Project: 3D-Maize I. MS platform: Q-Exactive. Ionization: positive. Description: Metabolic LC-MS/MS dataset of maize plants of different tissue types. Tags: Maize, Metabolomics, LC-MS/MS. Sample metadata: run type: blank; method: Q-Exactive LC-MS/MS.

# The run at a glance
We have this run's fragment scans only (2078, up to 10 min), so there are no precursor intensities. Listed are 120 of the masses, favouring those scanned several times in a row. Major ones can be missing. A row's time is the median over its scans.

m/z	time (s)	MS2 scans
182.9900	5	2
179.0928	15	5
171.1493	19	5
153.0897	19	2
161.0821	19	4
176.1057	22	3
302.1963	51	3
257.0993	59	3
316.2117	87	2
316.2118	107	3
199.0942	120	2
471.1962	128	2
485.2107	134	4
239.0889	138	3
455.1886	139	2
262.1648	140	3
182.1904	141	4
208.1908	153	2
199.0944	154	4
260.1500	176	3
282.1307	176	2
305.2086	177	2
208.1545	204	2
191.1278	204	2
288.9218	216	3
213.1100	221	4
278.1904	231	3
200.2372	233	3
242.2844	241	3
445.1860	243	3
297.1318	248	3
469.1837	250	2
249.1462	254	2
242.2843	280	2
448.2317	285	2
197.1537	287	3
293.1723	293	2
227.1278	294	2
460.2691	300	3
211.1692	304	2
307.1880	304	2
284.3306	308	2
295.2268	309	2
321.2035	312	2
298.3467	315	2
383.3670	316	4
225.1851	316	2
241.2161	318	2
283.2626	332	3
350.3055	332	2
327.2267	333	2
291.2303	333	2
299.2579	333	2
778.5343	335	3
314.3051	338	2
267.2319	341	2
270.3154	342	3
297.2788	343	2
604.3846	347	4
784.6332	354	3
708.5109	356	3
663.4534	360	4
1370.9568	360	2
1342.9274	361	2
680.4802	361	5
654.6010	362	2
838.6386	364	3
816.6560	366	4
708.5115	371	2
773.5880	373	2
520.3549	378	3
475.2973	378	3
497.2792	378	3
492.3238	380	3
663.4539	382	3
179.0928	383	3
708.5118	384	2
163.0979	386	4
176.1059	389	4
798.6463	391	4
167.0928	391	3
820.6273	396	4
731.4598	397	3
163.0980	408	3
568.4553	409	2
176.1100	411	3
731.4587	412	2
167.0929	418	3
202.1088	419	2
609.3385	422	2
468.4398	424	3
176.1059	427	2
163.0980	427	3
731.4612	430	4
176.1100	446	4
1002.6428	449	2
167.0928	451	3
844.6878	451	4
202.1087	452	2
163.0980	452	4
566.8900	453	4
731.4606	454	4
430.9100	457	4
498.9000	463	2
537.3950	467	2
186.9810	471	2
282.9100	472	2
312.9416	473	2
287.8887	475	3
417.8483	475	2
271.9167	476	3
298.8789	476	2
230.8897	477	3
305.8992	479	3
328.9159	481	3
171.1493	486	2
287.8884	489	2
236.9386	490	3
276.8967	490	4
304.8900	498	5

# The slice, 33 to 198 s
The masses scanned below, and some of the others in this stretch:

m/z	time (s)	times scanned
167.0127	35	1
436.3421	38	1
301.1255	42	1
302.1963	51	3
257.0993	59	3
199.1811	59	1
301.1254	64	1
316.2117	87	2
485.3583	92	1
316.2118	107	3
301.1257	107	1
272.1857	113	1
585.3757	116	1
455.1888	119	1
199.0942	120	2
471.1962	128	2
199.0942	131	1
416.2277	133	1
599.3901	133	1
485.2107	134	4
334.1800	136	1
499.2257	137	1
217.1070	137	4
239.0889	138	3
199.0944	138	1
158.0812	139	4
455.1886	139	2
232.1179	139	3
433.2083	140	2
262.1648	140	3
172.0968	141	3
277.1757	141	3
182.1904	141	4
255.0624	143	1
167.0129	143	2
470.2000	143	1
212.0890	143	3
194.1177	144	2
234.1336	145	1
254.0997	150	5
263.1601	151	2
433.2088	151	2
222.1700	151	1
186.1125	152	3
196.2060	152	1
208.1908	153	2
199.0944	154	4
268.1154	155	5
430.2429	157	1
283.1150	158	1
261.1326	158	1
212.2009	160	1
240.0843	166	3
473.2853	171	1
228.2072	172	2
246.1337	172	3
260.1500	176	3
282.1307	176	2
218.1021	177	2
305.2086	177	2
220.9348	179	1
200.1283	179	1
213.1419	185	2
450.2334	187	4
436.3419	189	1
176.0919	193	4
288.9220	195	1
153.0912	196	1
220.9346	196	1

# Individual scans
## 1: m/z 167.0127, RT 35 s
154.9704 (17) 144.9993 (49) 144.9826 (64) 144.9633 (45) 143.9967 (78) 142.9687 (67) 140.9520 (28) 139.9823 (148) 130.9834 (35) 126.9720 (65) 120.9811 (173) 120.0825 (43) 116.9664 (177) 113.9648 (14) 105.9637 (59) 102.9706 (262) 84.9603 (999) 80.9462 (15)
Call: Probably not a sample metabolite as such: calcium adduct ion, CaC5H7N2O2+.

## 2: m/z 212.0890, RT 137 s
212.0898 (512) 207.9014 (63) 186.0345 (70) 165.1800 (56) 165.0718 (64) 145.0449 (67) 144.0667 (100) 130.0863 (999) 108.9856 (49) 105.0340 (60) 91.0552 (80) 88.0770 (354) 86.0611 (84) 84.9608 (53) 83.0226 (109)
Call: Likely formula C8H15NO4 ([M+Na]+, ion C8H15NNaO4+). Class: Carboxylic acids and derivatives.
Fragment ions:
- 86.0611 C4H8NO+
- 88.0770 C4H10NO+
- 91.0552 C7H7+
- 105.0340 C7H5O+
- 130.0863 C6H12NO2+ loss of C2H3NaO2
- 144.0667 C6H10NO3+ loss of C2H5NaO
- 212.0898 precursor
Chance of each structure for C8H15NO4 [M+Na]+:
- CC(=O)OCCN(CCO)C(C)=O (in silico) 0.20
- 2-(2-acetyloxyethylamino)ethyl acetate, CC(=O)OCCNCCOC(C)=O 0.04
- none of these 0.76

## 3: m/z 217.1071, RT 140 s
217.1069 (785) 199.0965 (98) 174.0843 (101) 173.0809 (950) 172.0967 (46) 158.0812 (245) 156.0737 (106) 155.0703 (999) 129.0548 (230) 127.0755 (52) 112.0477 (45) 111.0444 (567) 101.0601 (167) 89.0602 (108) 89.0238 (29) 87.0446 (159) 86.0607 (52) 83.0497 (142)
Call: Ion formula C10H17O5+; adduct and structure open.
Fragment ions:
- 83.0497 C5H7O+
- 87.0446 C4H7O2+
- 89.0602 C4H9O2+
- 101.0601 C5H9O2+
- 111.0444 C6H7O2+
- 127.0755 C7H11O2+ loss of C3H6O3
- 129.0548 C6H9O3+ loss of C4H8O2
- 155.0703 C8H11O3+ loss of C2H6O2
- 173.0809 C8H13O4+ loss of C2H4O
- 199.0965 C10H15O4+ loss of H2O
- 217.1069 precursor

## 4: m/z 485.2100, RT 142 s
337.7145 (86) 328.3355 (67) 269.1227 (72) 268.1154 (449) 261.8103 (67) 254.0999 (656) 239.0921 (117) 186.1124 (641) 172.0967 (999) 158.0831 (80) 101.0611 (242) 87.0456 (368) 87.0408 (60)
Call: Likely formula C10H17NO5 ([2M+Na]+, ion C20H34N2NaO10+). Class: Carboxylic acids and derivatives. This ion alone may not settle the call.
Fragment ions:
- 172.0967 C8H14NO3+
- 186.1124 C9H16NO3+
- 239.0921 C12H15O5+
- 254.0999 C10H17NNaO5+
- 268.1154 C11H19NNaO5+
- 269.1227 C10H21O8+

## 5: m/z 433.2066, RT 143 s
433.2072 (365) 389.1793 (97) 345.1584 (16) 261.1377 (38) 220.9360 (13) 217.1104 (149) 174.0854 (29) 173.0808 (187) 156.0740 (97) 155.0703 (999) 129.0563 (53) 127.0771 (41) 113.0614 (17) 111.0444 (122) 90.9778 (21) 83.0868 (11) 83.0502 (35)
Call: Tentatively Lactone G (AA-DEG), O=C1CCCCC(=O)OCCOCCO1 (C10H16O5, [2M+H]+). This ion alone may not settle the call.
Fragment ions:
- 111.0444 C6H7O2+
- 155.0703 C8H11O3+
- 173.0808 C8H13O4+
- 433.2072 precursor

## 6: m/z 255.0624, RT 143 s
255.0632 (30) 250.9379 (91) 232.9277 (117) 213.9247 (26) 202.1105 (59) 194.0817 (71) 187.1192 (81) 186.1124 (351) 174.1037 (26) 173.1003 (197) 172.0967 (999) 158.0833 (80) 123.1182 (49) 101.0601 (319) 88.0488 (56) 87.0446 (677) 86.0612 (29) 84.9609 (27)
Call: Best ion formula, uncertain: C13H12NaO4+. This ion alone may not settle the call. Much of the strong signal is not assigned to this ion.

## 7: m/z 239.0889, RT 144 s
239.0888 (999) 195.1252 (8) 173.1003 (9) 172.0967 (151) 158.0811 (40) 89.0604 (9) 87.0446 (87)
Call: Best ion formula, uncertain: C10H16NaO5+. This ion alone may not settle the call.

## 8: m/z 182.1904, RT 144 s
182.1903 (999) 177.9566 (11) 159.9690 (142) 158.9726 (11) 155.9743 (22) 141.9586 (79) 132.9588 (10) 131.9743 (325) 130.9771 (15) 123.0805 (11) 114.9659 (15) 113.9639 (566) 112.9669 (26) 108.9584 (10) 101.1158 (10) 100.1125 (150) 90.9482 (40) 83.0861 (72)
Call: Ion formula C12H24N+; adduct and structure open.

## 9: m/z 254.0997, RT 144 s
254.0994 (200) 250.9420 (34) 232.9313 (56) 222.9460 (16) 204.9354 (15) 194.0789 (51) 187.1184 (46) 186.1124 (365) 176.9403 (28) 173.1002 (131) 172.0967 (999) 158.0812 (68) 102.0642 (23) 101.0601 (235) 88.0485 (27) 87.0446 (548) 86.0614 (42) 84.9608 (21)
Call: Tentatively 2-[acetyl(2-acetyloxyethyl)amino]ethyl acetate, CC(=O)OCCN(CCOC(C)=O)C(C)=O (C10H17NO5, [M+Na]+).
Fragment ions:
- 86.0614 C4H8NO+
- 87.0446 C4H7O2+
- 101.0601 C5H9O2+
- 158.0812 C7H12NO3+ loss of C3H5NaO2
- 172.0967 C8H14NO3+ loss of C2H3NaO2
- 186.1124 C9H16NO3+ loss of CHNaO2
- 194.0789 C8H13NNaO3+ loss of C2H4O2
- 254.0994 precursor
Chance of each structure for C10H17NO5 [M+Na]+:
- 2-[acetyl(2-acetyloxyethyl)amino]ethyl acetate, CC(=O)OCCN(CCOC(C)=O)C(C)=O 0.64
- none of these 0.36

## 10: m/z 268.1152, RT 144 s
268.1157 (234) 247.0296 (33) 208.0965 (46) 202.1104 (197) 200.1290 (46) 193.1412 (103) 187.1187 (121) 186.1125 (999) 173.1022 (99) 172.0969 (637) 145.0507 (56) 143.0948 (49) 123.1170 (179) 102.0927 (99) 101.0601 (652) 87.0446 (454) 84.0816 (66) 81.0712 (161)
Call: Best ion formula, uncertain: C11H19NNaO5+. This ion alone may not settle the call.
Fragment ions:
- 81.0712 C6H9+
- 84.0816 C5H10N+
- 87.0446 C4H7O2+
- 101.0601 C5H9O2+
- 102.0927 C5H12NO+
- 123.1170 C9H15+
- 145.0507 C6H9O4+
- 172.0969 C8H14NO3+ loss of C3H5NaO2
- 186.1125 C9H16NO3+ loss of C2H3NaO2
- 200.1290 C10H18NO3+ loss of CHNaO2
- 268.1157 precursor

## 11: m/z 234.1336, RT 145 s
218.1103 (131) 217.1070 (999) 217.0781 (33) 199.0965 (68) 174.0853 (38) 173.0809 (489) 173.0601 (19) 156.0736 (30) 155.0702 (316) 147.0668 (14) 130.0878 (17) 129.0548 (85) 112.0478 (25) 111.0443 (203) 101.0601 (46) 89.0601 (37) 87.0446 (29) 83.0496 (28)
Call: Ion formula C10H20NO5+; adduct and structure open.
Fragment ions:
- 101.0601 C5H9O2+
- 111.0443 C6H7O2+
- 129.0548 C6H9O3+
- 155.0702 C8H11O3+
- 173.0809 C8H13O4+ loss of C2H7NO
- 199.0965 C10H15O4+ loss of H2O + NH3
- 217.1070 C10H17O5+ loss of NH3

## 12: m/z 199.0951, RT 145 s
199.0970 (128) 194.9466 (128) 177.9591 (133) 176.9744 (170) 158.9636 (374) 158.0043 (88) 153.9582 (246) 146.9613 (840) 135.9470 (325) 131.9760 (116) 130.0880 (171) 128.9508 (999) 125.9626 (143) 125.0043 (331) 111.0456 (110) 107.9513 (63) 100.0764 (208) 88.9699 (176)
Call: Best ion formula, uncertain: C10H15O4+. This ion alone may not settle the call. Much of the strong signal is not assigned to this ion.

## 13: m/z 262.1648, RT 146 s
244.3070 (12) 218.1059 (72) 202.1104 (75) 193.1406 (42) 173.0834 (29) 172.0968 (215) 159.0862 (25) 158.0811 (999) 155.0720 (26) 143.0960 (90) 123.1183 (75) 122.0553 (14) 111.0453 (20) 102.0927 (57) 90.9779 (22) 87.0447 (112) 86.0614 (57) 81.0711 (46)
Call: Best ion formula, uncertain: C12H24NO5+.
Fragment ions:
- 81.0711 C6H9+
- 86.0614 C4H8NO+
- 87.0447 C4H7O2+
- 102.0927 C5H12NO+
- 123.1183 C9H15+
- 158.0811 C7H12NO3+
- 172.0968 C8H14NO3+ loss of C4H10O2

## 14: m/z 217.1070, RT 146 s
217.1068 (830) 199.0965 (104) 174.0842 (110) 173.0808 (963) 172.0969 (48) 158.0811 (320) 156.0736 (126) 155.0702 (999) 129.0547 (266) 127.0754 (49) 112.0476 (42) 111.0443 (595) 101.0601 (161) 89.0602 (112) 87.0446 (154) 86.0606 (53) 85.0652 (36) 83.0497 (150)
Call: [M+H]+ of C10H16O5; a weak lead is Lactone G (AA-DEG), O=C1CCCCC(=O)OCCOCCO1 or something close to it.
Fragment ions:
- 83.0497 C5H7O+
- 87.0446 C4H7O2+
- 89.0602 C4H9O2+
- 101.0601 C5H9O2+
- 111.0443 C6H7O2+
- 127.0754 C7H11O2+ loss of C3H6O3
- 129.0547 C6H9O3+ loss of C4H8O2
- 155.0702 C8H11O3+ loss of C2H6O2
- 173.0808 C8H13O4+ loss of C2H4O
- 199.0965 C10H15O4+ loss of H2O
- 217.1068 precursor
Chance of each structure for C10H16O5 [M+H]+:
- Lactone G (AA-DEG), O=C1CCCCC(=O)OCCOCCO1 0.16
- none of these 0.84

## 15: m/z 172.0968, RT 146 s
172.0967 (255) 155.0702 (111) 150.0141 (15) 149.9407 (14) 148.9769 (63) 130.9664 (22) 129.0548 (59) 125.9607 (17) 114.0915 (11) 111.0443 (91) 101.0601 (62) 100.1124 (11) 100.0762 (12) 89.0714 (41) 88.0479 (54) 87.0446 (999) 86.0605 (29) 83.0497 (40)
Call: Ion formula C8H14NO3+; adduct and structure open.
Fragment ions:
- 83.0497 C5H7O+ loss of C3H7NO2
- 87.0446 C4H7O2+ loss of C4H7NO
- 101.0601 C5H9O2+ loss of C3H5NO
- 111.0443 C6H7O2+ loss of C2H7NO
- 129.0548 C6H9O3+ loss of C2H5N
- 155.0702 C8H11O3+ loss of NH3
- 172.0967 precursor

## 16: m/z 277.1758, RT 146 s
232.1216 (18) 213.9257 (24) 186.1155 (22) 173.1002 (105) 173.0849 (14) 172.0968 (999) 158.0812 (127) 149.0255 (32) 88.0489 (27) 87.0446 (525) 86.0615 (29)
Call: Best ion formula, uncertain: C12H25N2O5+.
Fragment ions:
- 87.0446 C4H7O2+
- 158.0812 C7H12NO3+
- 172.0968 C8H14NO3+

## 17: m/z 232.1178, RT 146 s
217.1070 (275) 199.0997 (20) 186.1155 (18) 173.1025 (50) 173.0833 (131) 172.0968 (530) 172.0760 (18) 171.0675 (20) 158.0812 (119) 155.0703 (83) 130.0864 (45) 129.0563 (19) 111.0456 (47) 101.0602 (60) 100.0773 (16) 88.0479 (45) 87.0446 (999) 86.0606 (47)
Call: Likely formula C10H17NO5 ([M+H]+, ion C10H18NO5+). Class: Carboxylic acids and derivatives.
Fragment ions:
- 86.0606 C4H8NO+
- 87.0446 C4H7O2+
- 101.0602 C5H9O2+
- 130.0864 C6H12NO2+
- 155.0703 C8H11O3+ loss of C2H7NO2
- 158.0812 C7H12NO3+ loss of C3H6O2
- 172.0968 C8H14NO3+ loss of C2H4O2
Chance of each structure for C10H17NO5 [M+H]+:
- 2-[acetyl(2-acetyloxyethyl)amino]ethyl acetate, CC(=O)OCCN(CCOC(C)=O)C(C)=O 0.16
- none of these 0.84

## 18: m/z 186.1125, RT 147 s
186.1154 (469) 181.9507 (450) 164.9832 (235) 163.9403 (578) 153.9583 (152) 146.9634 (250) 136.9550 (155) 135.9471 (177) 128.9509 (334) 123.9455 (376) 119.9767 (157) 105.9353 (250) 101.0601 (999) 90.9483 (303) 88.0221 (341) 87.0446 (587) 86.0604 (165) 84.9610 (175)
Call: Best ion formula, uncertain: C9H16NO3+. Much of the strong signal is not assigned to this ion.

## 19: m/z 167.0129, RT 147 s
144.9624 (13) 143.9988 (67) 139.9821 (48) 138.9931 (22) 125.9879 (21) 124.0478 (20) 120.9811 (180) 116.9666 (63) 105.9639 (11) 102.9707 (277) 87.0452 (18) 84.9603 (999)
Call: Reads as inorganic or metal-containing ion.

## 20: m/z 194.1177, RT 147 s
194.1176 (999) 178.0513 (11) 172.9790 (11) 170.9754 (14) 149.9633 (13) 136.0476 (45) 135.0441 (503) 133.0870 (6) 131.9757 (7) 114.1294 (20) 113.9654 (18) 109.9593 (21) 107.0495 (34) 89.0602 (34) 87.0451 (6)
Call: Ion formula C11H16NO2+; adduct and structure open.
Fragment ions:
- 107.0495 C7H7O+ loss of C4H9NO
- 135.0441 C8H7O2+ loss of C3H9N
- 194.1176 precursor

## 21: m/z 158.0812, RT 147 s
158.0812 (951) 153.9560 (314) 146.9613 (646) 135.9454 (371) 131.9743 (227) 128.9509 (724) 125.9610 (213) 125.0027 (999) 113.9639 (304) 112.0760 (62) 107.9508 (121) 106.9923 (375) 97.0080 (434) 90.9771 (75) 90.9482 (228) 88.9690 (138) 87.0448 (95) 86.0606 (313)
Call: Ion formula C7H12NO3+; adduct and structure open. This ion alone may not settle the call. Much of the strong signal is not assigned to this ion.

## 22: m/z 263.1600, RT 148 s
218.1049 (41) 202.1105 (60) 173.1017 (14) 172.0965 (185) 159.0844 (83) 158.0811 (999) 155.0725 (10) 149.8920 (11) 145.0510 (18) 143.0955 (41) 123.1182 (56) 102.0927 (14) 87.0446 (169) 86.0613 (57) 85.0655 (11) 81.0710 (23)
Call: Best ion formula, uncertain: C11H23N2O5+.
Fragment ions:
- 86.0613 C4H8NO+
- 87.0446 C4H7O2+
- 123.1182 C9H15+
- 158.0811 C7H12NO3+
- 172.0965 C8H14NO3+ loss of C3H9NO2
Chance of each structure:
- NCCOCCOCCNC(=O)CCCC(=O)O as [M+H]+ 0.06
- 2-(butanoylamino)-5-ethoxy-5-oxopentanoic acid, CCCC(=O)NC(CCC(=O)OCC)C(=O)O as [M+NH4]+ 0.06
- none of these 0.88

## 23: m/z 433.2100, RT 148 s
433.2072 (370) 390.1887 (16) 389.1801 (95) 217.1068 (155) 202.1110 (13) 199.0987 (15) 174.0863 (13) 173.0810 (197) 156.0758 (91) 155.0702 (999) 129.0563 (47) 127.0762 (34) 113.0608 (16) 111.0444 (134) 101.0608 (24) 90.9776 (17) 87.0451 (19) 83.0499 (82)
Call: Tentatively 1,4,7,14,17,20-hexaoxacyclohexacosane-8,13,21,26-tetrone, O=C1CCCCC(=O)OCCOCCOC(=O)CCCCC(=O)OCCOCCO1 (C20H32O10, [M+H]+).
Fragment ions:
- 83.0499 C5H7O+
- 111.0444 C6H7O2+
- 155.0702 C8H11O3+
- 173.0810 C8H13O4+
- 217.1068 C10H17O5+
- 389.1801 C18H29O9+ loss of C2H4O
- 433.2072 precursor
Chance of each structure for C20H32O10 [M+H]+:
- 1,4,7,14,17,20-hexaoxacyclohexacosane-8,13,21,26-tetrone, O=C1CCCCC(=O)OCCOCCOC(=O)CCCCC(=O)OCCOCCO1 0.67
- none of these 0.33

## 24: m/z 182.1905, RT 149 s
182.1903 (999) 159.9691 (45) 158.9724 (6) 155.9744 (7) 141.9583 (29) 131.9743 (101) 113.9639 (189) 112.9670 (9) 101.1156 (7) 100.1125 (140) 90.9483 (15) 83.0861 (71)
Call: Ion formula C12H24N+; adduct and structure open.

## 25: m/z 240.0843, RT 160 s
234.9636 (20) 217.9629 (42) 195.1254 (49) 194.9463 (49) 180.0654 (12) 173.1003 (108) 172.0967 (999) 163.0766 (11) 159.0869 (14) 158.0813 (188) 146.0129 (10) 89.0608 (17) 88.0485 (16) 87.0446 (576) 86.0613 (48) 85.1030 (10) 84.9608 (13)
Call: Likely formula C9H15NO5 ([M+Na]+, ion C9H15NNaO5+). This ion alone may not settle the call.
Fragment ions:
- 86.0613 C4H8NO+
- 87.0446 C4H7O2+
- 158.0813 C7H12NO3+ loss of C2H3NaO2
- 172.0967 C8H14NO3+ loss of CHNaO2

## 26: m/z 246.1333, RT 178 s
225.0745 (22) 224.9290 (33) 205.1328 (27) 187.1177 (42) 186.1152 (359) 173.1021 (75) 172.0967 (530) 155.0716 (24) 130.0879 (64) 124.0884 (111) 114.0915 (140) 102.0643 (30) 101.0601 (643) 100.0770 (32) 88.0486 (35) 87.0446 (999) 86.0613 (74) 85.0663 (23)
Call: Likely formula C11H19NO5 ([M+H]+, ion C11H20NO5+). Class: Carboxylic acids and derivatives.
Fragment ions:
- 86.0613 C4H8NO+
- 87.0446 C4H7O2+
- 101.0601 C5H9O2+
- 114.0915 C6H12NO+
- 172.0967 C8H14NO3+ loss of C3H6O2
Chance of each structure for C11H19NO5 [M+H]+:
- CCC(=O)OCCN(CCOC(C)=O)C(C)=O (in silico) 0.14
- CCC(=O)N(CCOC(C)=O)CCOC(C)=O (in silico) 0.05
- none of these 0.81

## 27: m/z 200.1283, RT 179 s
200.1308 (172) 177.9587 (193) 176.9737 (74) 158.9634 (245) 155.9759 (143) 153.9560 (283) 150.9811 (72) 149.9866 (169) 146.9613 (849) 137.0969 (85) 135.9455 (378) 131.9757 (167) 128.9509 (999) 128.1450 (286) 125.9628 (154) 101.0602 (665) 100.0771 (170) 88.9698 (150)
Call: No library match. No formula scored well. Low-mass fragments fit 137.0969 C9H13O+, 100.0771 C5H10NO+.

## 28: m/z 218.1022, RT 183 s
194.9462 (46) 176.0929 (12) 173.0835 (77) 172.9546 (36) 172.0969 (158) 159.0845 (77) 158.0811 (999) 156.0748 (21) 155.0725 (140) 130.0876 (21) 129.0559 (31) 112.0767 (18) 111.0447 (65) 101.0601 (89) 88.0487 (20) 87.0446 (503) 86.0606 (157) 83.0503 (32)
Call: Likely formula C9H15NO5 ([M+H]+, ion C9H16NO5+). Class: Carboxylic acids and derivatives.
Fragment ions:
- 86.0606 C4H8NO+
- 87.0446 C4H7O2+
- 101.0601 C5H9O2+
- 111.0447 C6H7O2+
- 158.0811 C7H12NO3+ loss of C2H4O2
- 172.0969 C8H14NO3+ loss of CH2O2
Chance of each structure for C9H15NO5 [M+H]+:
- 2-[2-acetyloxyethyl(formyl)amino]ethyl acetate, CC(=O)OCCN(C=O)CCOC(C)=O 0.11
- none of these 0.89

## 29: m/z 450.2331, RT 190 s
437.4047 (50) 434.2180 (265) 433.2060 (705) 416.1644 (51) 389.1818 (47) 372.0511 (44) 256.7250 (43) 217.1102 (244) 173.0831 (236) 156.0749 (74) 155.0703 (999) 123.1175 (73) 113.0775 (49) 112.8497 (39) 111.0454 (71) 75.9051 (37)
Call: Ion formula C20H36NO10+; adduct and structure open.
Fragment ions:
- 111.0454 C6H7O2+
- 123.1175 C9H15+
- 155.0703 C8H11O3+
- 173.0831 C11H11NO+•
- 217.1102 C13H15NO2+•
- 389.1818 C18H29O9+ loss of C2H7NO
- 433.2060 C20H33O10+ loss of NH3
- 434.2180 C20H34O10+•

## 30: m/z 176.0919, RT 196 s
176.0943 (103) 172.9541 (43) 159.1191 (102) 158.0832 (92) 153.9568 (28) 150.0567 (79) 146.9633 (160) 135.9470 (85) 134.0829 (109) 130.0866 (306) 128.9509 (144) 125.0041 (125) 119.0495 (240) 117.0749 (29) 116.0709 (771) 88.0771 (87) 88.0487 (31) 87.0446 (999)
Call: Likely formula C7H13NO4 ([M+H]+, ion C7H14NO4+).
Fragment ions:
- 87.0446 C4H7O2+ loss of C3H7NO2
- 88.0771 C4H10NO+ loss of C3H4O3
- 116.0709 C5H10NO2+ loss of C2H4O2
- 130.0866 C6H12NO2+ loss of CH2O2
- 176.0943 precursor

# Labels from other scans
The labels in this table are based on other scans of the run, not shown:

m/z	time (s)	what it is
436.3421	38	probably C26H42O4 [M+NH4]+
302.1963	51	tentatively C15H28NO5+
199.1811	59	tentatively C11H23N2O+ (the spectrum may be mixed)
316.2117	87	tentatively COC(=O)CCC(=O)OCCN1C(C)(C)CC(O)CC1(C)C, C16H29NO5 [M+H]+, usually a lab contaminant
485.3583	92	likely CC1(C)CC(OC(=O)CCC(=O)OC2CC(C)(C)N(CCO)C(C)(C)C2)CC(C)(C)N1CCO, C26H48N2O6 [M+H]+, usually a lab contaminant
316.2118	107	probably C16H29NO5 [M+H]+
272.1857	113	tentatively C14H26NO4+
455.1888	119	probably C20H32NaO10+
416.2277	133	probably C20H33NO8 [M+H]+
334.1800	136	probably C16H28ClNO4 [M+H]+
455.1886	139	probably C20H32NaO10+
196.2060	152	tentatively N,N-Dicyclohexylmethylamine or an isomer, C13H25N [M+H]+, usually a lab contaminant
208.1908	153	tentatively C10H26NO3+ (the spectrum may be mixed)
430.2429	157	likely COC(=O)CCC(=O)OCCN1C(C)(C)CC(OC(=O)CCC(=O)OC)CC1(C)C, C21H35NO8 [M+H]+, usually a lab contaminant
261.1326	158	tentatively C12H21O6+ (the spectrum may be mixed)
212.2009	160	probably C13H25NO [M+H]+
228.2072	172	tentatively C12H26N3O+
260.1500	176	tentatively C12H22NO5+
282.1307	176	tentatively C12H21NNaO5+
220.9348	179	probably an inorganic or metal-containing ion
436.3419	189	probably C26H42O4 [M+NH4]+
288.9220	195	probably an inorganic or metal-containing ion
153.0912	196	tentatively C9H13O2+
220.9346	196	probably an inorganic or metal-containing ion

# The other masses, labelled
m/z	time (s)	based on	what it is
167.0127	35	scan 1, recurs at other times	probably a calcium adduct ion (perhaps background, or a peak's tail)
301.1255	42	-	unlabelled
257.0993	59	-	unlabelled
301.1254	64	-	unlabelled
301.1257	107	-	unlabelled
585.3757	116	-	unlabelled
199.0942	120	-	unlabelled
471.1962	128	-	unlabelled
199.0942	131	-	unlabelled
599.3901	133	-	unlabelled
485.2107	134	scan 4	probably C10H17NO5 [2M+Na]+
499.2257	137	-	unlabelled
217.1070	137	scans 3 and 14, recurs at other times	tentatively Lactone G (AA-DEG) or an isomer, C10H16O5 [M+H]+, usually a lab contaminant (perhaps background, or a peak's tail)
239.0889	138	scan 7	tentatively C10H16NaO5+
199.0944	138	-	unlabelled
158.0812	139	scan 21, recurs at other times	probably C7H12NO3+ (the spectrum may be mixed) (perhaps background, or a peak's tail)
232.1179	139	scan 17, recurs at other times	probably C10H17NO5 [M+H]+ (perhaps background, or a peak's tail)
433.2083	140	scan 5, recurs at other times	tentatively Lactone G (AA-DEG), C10H16O5 [2M+H]+, usually a lab contaminant (perhaps background, or a peak's tail)
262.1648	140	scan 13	tentatively C12H24NO5+
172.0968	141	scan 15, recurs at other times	C8H14NO3+ (perhaps background, or a peak's tail)
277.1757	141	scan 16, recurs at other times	tentatively C12H25N2O5+ (perhaps background, or a peak's tail)
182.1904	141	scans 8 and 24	probably C12H24N+
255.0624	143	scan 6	tentatively C13H12NaO4+ (the spectrum may be mixed)
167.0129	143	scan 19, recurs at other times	probably an inorganic or metal-containing ion (perhaps background, or a peak's tail)
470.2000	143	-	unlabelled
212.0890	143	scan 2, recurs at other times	probably C8H15NO4 [M+Na]+ (perhaps background, or a peak's tail)
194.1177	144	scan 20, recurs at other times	C11H16NO2+ (perhaps background, or a peak's tail)
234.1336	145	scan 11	C10H20NO5+
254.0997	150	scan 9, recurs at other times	tentatively 2-[acetyl(2-acetyloxyethyl)amino]ethyl acetate, C10H17NO5 [M+Na]+, usually a lab contaminant (perhaps background, or a peak's tail)
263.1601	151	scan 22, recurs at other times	tentatively C11H23N2O5+ (perhaps background, or a peak's tail)
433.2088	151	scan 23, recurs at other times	tentatively 1,4,7,14,17,20-hexaoxacyclohexacosane-8,13,21,26-tetrone, C20H32O10 [M+H]+, usually a lab contaminant (perhaps background, or a peak's tail)
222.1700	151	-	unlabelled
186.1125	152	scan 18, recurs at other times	tentatively C9H16NO3+ (the spectrum may be mixed) (perhaps background, or a peak's tail)
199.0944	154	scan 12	tentatively C10H15O4+ (the spectrum may be mixed)
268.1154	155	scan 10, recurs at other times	tentatively C11H19NNaO5+ (perhaps background, or a peak's tail)
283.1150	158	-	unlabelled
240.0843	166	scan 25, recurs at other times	probably C9H15NO5 [M+Na]+ (perhaps background, or a peak's tail)
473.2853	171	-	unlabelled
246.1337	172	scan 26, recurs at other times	probably C11H19NO5 [M+H]+ (perhaps background, or a peak's tail)
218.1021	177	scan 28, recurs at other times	probably C9H15NO5 [M+H]+ (perhaps background, or a peak's tail)
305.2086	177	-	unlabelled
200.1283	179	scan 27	unlabelled
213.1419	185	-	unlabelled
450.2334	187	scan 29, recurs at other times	C20H36NO10+ (perhaps background, or a peak's tail)
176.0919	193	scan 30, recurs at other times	probably C7H13NO4 [M+H]+ (perhaps background, or a peak's tail)